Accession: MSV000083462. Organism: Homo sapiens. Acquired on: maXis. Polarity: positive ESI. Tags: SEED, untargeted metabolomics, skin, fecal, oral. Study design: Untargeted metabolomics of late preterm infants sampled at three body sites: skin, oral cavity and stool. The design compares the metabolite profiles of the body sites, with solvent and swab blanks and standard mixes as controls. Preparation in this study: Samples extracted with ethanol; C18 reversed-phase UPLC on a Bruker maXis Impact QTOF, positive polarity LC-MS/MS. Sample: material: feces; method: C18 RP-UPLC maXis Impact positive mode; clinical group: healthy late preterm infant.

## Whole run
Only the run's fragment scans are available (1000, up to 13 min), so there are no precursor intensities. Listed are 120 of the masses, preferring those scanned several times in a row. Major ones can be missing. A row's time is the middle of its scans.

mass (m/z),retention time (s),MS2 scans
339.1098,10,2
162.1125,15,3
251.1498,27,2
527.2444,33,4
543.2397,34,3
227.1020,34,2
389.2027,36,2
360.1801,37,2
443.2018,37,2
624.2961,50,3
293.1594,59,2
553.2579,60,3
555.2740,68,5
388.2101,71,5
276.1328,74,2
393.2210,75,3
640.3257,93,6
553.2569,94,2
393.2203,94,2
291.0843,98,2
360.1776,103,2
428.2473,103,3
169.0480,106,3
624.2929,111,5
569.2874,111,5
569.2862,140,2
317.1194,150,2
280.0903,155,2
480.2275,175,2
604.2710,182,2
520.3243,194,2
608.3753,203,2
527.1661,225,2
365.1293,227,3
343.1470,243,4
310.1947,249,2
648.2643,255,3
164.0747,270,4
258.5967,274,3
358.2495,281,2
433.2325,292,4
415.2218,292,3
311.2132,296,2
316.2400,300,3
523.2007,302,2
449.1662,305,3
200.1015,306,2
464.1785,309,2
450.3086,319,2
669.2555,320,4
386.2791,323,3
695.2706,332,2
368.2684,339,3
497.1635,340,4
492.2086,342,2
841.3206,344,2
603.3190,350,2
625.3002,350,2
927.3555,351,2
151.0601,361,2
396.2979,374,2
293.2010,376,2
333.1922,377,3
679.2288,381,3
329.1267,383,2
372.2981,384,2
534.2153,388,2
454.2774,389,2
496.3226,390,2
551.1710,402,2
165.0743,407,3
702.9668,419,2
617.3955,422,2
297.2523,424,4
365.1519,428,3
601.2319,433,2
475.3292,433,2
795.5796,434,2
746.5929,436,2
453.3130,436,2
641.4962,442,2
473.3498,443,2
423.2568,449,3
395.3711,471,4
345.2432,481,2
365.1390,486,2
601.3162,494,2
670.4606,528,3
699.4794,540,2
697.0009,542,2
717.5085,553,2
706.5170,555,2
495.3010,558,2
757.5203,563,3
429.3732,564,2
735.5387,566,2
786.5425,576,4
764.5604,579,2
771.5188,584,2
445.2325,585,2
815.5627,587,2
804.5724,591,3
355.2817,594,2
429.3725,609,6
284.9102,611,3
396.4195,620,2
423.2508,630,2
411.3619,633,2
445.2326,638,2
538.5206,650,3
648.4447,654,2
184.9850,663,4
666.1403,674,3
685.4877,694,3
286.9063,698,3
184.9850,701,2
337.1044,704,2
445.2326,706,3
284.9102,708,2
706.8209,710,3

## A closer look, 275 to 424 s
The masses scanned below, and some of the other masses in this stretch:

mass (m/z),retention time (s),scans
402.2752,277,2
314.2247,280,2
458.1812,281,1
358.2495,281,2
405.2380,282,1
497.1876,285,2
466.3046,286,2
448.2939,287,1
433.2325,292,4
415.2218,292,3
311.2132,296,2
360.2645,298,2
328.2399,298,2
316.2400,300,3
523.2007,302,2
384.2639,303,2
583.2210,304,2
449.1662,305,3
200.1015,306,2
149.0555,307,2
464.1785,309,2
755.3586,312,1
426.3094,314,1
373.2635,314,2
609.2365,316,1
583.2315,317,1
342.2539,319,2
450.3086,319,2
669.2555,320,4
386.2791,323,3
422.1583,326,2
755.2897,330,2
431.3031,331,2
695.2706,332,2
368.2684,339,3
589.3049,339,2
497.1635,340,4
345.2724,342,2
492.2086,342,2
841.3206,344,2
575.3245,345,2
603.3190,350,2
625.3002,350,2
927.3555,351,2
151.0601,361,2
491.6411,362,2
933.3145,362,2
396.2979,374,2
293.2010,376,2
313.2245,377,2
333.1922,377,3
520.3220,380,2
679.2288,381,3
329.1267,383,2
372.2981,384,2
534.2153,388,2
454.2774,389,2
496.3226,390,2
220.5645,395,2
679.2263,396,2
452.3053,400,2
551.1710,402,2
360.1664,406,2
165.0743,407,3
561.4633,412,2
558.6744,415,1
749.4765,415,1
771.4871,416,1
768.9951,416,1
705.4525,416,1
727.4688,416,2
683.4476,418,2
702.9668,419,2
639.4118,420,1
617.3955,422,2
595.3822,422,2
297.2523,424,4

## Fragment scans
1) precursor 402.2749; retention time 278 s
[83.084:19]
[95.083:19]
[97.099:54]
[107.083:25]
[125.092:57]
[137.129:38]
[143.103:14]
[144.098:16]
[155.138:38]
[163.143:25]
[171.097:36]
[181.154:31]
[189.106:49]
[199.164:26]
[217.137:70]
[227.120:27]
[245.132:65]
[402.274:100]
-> Low-mass fragments fit 163.143 C7H19N2O2+. Formula: undetermined. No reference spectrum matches.

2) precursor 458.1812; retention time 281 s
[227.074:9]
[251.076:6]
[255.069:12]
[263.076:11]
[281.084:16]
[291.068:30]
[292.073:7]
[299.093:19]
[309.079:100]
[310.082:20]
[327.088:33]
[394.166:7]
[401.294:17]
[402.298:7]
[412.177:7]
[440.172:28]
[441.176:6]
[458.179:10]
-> Tentative composition C24H28NO8+. Estimated probability 0.70.
Candidates for C24H27NO8 [M+H]+, with the chance of each:
0.20 medermycin, CC1OC2CC(=O)OC2C2=C1C(=O)c1c(ccc(C3CC(N(C)C)C(O)C(C)O3)c1O)C2=O
0.80 none of these
Annotated peaks:
458.179 precursor
440.172 C24H26NO7+ (H2O lost)
412.177 C23H26NO6+ (CH2O2 lost)
394.166 C23H24NO5+ (CH2O2 + H2O lost)
327.088 C18H15O6+
299.093 C17H15O5+
281.084 C17H13O4+
263.076 C10H15O8+
251.076 C9H15O8+

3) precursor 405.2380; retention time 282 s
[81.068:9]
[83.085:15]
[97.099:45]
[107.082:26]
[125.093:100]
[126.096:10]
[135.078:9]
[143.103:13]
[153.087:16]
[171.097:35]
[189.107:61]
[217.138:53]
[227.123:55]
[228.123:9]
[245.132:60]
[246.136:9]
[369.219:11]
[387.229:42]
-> Neutral losses: H2O to 387.229, 2 H2O to 369.219. Low-mass fragments fit 83.085 C6H11+. Formula: undetermined. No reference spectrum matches.

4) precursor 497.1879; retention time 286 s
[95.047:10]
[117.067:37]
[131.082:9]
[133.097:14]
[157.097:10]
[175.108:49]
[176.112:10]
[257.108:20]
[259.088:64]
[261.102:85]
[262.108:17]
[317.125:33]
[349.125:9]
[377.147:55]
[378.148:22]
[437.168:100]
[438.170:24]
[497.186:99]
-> Neutral losses: C2H4O2 to 437.168, C6H12O6 to 317.125. Formula: undetermined. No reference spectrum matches.

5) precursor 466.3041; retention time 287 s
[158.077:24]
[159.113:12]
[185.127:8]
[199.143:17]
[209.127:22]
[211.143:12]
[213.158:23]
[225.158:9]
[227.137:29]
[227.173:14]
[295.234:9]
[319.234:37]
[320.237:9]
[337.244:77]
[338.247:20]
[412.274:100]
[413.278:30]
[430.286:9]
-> Neutral losses: 3 H2O to 412.274. Formula: undetermined. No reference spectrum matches.

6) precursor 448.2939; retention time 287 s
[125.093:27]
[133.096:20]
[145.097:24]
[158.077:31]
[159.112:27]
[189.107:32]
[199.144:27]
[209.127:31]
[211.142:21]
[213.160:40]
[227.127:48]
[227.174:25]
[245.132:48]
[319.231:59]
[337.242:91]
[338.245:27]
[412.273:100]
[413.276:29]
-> Composition C22H42NO8+; not identified further. A better scan would help confirm this. Much of the strong signal is not assigned to this ion.

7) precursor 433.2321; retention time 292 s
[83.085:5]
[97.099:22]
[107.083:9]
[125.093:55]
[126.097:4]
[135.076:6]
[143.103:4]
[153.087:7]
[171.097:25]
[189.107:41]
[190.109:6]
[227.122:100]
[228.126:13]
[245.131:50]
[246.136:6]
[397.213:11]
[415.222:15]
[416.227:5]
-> Neutral losses: H2O to 415.222, 2 H2O to 397.213. Formula: undetermined. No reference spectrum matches.

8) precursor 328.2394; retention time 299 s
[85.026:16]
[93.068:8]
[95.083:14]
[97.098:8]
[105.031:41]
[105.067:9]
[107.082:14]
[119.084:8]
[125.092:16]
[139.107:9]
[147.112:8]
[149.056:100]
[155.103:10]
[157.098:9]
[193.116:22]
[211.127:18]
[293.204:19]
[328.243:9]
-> Neutral losses: H2O + NH3 to 293.204. Formula: undetermined. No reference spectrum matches.

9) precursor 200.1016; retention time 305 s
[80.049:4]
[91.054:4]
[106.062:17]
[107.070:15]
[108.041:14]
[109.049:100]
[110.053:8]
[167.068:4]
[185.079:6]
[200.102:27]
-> C8H14N3O3+; most likely C8H13N3O3 as [M+H]+. No structure assigned. Estimated probability 0.71.
Annotated peaks:
200.102 precursor
107.070 C4H11O3+ (C4H3N3 lost)
80.049 C5H6N+

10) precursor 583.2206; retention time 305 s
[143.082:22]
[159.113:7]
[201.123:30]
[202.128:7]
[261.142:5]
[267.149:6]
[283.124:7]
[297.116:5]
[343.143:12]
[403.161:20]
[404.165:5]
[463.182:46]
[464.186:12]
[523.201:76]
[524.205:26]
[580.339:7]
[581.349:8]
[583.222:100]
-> Neutral losses: C2H4O2 to 523.201, C6H12O6 to 403.161. Ranked ion formulas (unconfirmed): C27H36N4NaO7S+, score 0.17. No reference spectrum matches.

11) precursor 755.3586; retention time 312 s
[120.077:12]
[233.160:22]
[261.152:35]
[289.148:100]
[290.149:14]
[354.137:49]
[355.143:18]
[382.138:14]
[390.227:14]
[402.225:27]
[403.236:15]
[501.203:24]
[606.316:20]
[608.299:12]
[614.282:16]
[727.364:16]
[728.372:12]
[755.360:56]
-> Neutral losses: CO to 727.364. Formula: undetermined. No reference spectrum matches.

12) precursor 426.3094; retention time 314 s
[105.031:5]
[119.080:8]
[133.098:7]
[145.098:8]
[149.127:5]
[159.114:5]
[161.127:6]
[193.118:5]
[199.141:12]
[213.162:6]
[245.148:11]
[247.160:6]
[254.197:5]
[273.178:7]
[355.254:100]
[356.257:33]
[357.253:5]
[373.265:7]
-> Tentative composition C24H42NO5+. What was isolated is the M+2 isotope of that ion. Estimated probability 0.61.

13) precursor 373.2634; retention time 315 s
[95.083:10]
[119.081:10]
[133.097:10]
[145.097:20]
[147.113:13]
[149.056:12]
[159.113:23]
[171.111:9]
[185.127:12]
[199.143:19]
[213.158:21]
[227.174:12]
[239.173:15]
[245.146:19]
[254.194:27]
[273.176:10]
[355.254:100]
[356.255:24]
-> Neutral losses: H2O to 355.254. Ranked ion formulas (unconfirmed): C18H37N4O2S+, score 0.15. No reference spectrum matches.

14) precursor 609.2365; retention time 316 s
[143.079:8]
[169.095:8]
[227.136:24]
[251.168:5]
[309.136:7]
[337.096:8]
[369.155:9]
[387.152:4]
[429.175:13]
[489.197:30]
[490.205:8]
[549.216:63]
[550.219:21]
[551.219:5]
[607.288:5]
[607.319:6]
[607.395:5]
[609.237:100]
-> Tentative composition C31H38NaO11+. A better scan would help confirm this. Estimated probability 0.71.
Annotated peaks:
609.237 precursor
489.197 C29H29O7+
337.096 C16H17O8+
309.136 C16H21O6+

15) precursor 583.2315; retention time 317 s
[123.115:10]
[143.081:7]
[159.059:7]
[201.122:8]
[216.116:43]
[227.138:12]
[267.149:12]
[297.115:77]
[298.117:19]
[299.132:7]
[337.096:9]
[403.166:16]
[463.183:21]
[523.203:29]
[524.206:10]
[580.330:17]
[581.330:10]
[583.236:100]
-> Tentative composition C26H40NaO13+. A better scan would help confirm this. Estimated probability 0.63.
Annotated peaks:
583.236 precursor
337.096 C9H21O13+
299.132 C11H23O9+

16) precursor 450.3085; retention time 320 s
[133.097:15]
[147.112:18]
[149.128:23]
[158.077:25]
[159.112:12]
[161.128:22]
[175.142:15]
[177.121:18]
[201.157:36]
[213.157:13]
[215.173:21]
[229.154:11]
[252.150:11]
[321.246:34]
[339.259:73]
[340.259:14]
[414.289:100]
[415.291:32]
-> Neutral losses: 2 H2O to 414.289. Formula: undetermined. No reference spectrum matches.

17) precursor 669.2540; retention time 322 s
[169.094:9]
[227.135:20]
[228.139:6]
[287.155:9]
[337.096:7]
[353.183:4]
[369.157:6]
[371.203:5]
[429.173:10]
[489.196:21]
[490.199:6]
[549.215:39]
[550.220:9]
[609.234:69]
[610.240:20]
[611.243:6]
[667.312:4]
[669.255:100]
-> Neutral losses: C2H4O2 to 609.234, C6H12O6 to 489.196. Formula: undetermined. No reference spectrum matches.

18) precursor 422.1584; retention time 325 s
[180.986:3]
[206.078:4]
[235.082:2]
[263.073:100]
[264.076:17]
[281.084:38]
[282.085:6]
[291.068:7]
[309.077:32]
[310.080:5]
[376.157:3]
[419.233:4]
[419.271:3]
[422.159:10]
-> Ranked ion formulas (unconfirmed): C19H24N3O8+, score 0.30; C16H28N3O8S+, score 0.25. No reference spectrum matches.

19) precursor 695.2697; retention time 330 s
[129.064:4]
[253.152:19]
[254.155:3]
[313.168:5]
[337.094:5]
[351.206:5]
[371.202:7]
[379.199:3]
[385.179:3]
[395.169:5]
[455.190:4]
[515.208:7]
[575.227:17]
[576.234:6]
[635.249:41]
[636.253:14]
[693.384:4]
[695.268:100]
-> Neutral losses: C2H4O2 to 635.249, C6H12O6 to 515.208. Formula: undetermined. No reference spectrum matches.

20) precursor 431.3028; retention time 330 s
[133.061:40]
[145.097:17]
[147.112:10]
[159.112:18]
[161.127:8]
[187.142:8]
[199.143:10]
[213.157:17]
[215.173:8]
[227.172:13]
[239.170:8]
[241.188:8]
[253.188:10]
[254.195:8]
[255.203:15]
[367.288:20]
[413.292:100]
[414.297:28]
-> Neutral losses: H2O to 413.292, CH2O2 + H2O to 367.288. Formula: undetermined. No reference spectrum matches.

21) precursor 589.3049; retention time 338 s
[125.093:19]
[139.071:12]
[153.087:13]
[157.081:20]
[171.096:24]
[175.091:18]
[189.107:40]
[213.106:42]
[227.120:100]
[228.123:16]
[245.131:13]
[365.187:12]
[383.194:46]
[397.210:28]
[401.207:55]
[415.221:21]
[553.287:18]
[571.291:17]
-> Formula only (level 4): C28H38F2N8O4, [M+H]+.
Annotated peaks:
571.291 C28H37F2N8O3+ (H2O lost)
553.287 C28H35F2N8O2+ (2 H2O lost)
175.091 C12H12F+
171.096 C5H13F2N2O2+
157.081 C9H11F2+
153.087 C4H13N2O4+

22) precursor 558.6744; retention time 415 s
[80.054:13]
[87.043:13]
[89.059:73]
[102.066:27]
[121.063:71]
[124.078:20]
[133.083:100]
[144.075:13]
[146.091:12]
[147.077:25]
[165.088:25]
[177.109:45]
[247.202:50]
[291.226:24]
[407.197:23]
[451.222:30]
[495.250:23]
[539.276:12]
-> Low-mass fragments fit 89.059 C4H9O2+, 87.043 C4H7O2+. Possible markers: 89.059 (polyethylene glycol unit). Formula: undetermined. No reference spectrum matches.

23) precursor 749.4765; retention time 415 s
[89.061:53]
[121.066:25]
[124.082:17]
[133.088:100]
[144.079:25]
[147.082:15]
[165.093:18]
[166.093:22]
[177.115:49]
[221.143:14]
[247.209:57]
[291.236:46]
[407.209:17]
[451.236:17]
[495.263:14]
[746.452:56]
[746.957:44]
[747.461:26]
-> Low-mass fragments fit 89.061 C4H9O2+. Possible markers: 89.061 (polyethylene glycol unit). Formula: undetermined. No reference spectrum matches.

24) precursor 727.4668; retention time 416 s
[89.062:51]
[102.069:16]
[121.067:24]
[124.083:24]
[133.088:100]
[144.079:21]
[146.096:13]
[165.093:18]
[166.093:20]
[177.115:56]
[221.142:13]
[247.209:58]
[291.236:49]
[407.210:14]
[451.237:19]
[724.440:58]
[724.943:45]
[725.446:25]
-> Low-mass fragments fit 89.062 C4H9O2+. Possible markers: 89.062 (polyethylene glycol unit). Formula: undetermined. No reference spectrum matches.

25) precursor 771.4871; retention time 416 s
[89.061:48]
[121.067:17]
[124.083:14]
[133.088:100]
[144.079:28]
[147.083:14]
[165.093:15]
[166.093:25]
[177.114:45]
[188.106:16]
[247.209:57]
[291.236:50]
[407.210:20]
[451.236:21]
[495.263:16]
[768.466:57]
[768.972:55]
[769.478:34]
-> Low-mass fragments fit 89.061 C4H9O2+. Possible markers: 89.061 (polyethylene glycol unit). Formula: undetermined. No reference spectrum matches.

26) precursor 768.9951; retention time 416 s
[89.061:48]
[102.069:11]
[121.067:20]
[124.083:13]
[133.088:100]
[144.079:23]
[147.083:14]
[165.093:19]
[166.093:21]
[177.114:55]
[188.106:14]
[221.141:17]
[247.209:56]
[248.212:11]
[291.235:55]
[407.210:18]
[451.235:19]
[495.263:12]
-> Low-mass fragments fit 89.061 C4H9O2+. Possible markers: 89.061 (polyethylene glycol unit). Formula: undetermined. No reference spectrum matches.

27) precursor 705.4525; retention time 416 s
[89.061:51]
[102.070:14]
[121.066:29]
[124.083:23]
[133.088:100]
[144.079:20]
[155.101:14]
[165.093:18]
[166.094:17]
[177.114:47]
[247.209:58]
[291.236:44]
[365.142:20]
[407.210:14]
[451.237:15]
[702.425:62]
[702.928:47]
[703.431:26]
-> Low-mass fragments fit 89.061 C4H9O2+. Possible markers: 89.061 (polyethylene glycol unit). Formula: undetermined. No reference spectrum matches.

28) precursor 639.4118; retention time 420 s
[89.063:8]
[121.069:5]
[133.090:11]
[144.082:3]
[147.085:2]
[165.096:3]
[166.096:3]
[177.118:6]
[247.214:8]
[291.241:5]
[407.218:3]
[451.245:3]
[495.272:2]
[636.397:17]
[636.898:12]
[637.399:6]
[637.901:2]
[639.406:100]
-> Tentative composition C33H60NaO10+. A better scan would help confirm this.

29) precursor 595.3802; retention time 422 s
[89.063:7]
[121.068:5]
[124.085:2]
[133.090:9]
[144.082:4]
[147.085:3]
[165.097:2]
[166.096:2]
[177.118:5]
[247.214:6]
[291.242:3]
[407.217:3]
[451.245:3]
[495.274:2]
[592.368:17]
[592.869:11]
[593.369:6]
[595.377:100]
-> Tentative composition C31H56NaO9+. A better scan would help confirm this.

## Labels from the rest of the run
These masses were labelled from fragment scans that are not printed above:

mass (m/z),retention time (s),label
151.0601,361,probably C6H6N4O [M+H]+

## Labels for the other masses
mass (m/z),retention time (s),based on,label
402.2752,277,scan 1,unknown
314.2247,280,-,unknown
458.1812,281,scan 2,tentatively C24H28NO8+
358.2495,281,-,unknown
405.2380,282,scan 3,unknown
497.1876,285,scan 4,unknown
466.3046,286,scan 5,unknown
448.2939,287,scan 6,probably C22H42NO8+ (the spectrum may be mixed)
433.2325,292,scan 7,unknown
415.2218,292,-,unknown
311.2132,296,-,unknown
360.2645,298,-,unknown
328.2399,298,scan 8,unknown
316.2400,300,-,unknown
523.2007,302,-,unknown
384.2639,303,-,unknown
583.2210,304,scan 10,unknown
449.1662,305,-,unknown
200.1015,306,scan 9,probably C8H13N3O3 [M+H]+
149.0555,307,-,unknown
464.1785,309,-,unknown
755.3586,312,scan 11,unknown
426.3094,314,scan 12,perhaps an isotope peak of C24H42NO5+
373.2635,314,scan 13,unknown
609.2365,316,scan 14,tentatively C31H38NaO11+
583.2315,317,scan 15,tentatively C26H40NaO13+
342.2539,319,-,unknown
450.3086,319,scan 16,unknown
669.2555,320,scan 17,unknown
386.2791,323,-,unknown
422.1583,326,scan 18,unknown
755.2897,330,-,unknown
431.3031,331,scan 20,unknown
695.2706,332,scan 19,unknown
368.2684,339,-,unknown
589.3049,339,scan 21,probably C28H38F2N8O4 [M+H]+
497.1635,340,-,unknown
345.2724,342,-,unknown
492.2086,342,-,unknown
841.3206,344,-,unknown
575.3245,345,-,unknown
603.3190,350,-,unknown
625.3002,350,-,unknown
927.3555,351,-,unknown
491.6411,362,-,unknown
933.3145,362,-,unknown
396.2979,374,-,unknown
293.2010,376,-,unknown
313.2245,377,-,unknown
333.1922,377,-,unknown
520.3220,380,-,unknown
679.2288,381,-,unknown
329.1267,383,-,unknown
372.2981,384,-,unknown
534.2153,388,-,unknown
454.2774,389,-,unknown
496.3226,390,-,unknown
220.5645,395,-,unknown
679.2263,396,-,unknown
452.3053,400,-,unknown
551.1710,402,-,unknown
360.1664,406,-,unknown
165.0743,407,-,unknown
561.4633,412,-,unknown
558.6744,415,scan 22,unknown
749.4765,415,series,"probably an ethoxylated polymer, in a series with steps of C2H4O"
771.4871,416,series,"probably an ethoxylated polymer, in a series with steps of C2H4O"
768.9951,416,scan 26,unknown
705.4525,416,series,"probably an ethoxylated polymer, in a series with steps of C2H4O"
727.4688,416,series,"probably an ethoxylated polymer, in a series with steps of C2H4O"
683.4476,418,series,"probably an ethoxylated polymer, in a series with steps of C2H4O"
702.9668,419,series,"probably an ethoxylated polymer, in a series with steps of C2H4O"
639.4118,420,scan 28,tentatively C33H60NaO10+
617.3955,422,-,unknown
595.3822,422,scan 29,tentatively C31H56NaO9+
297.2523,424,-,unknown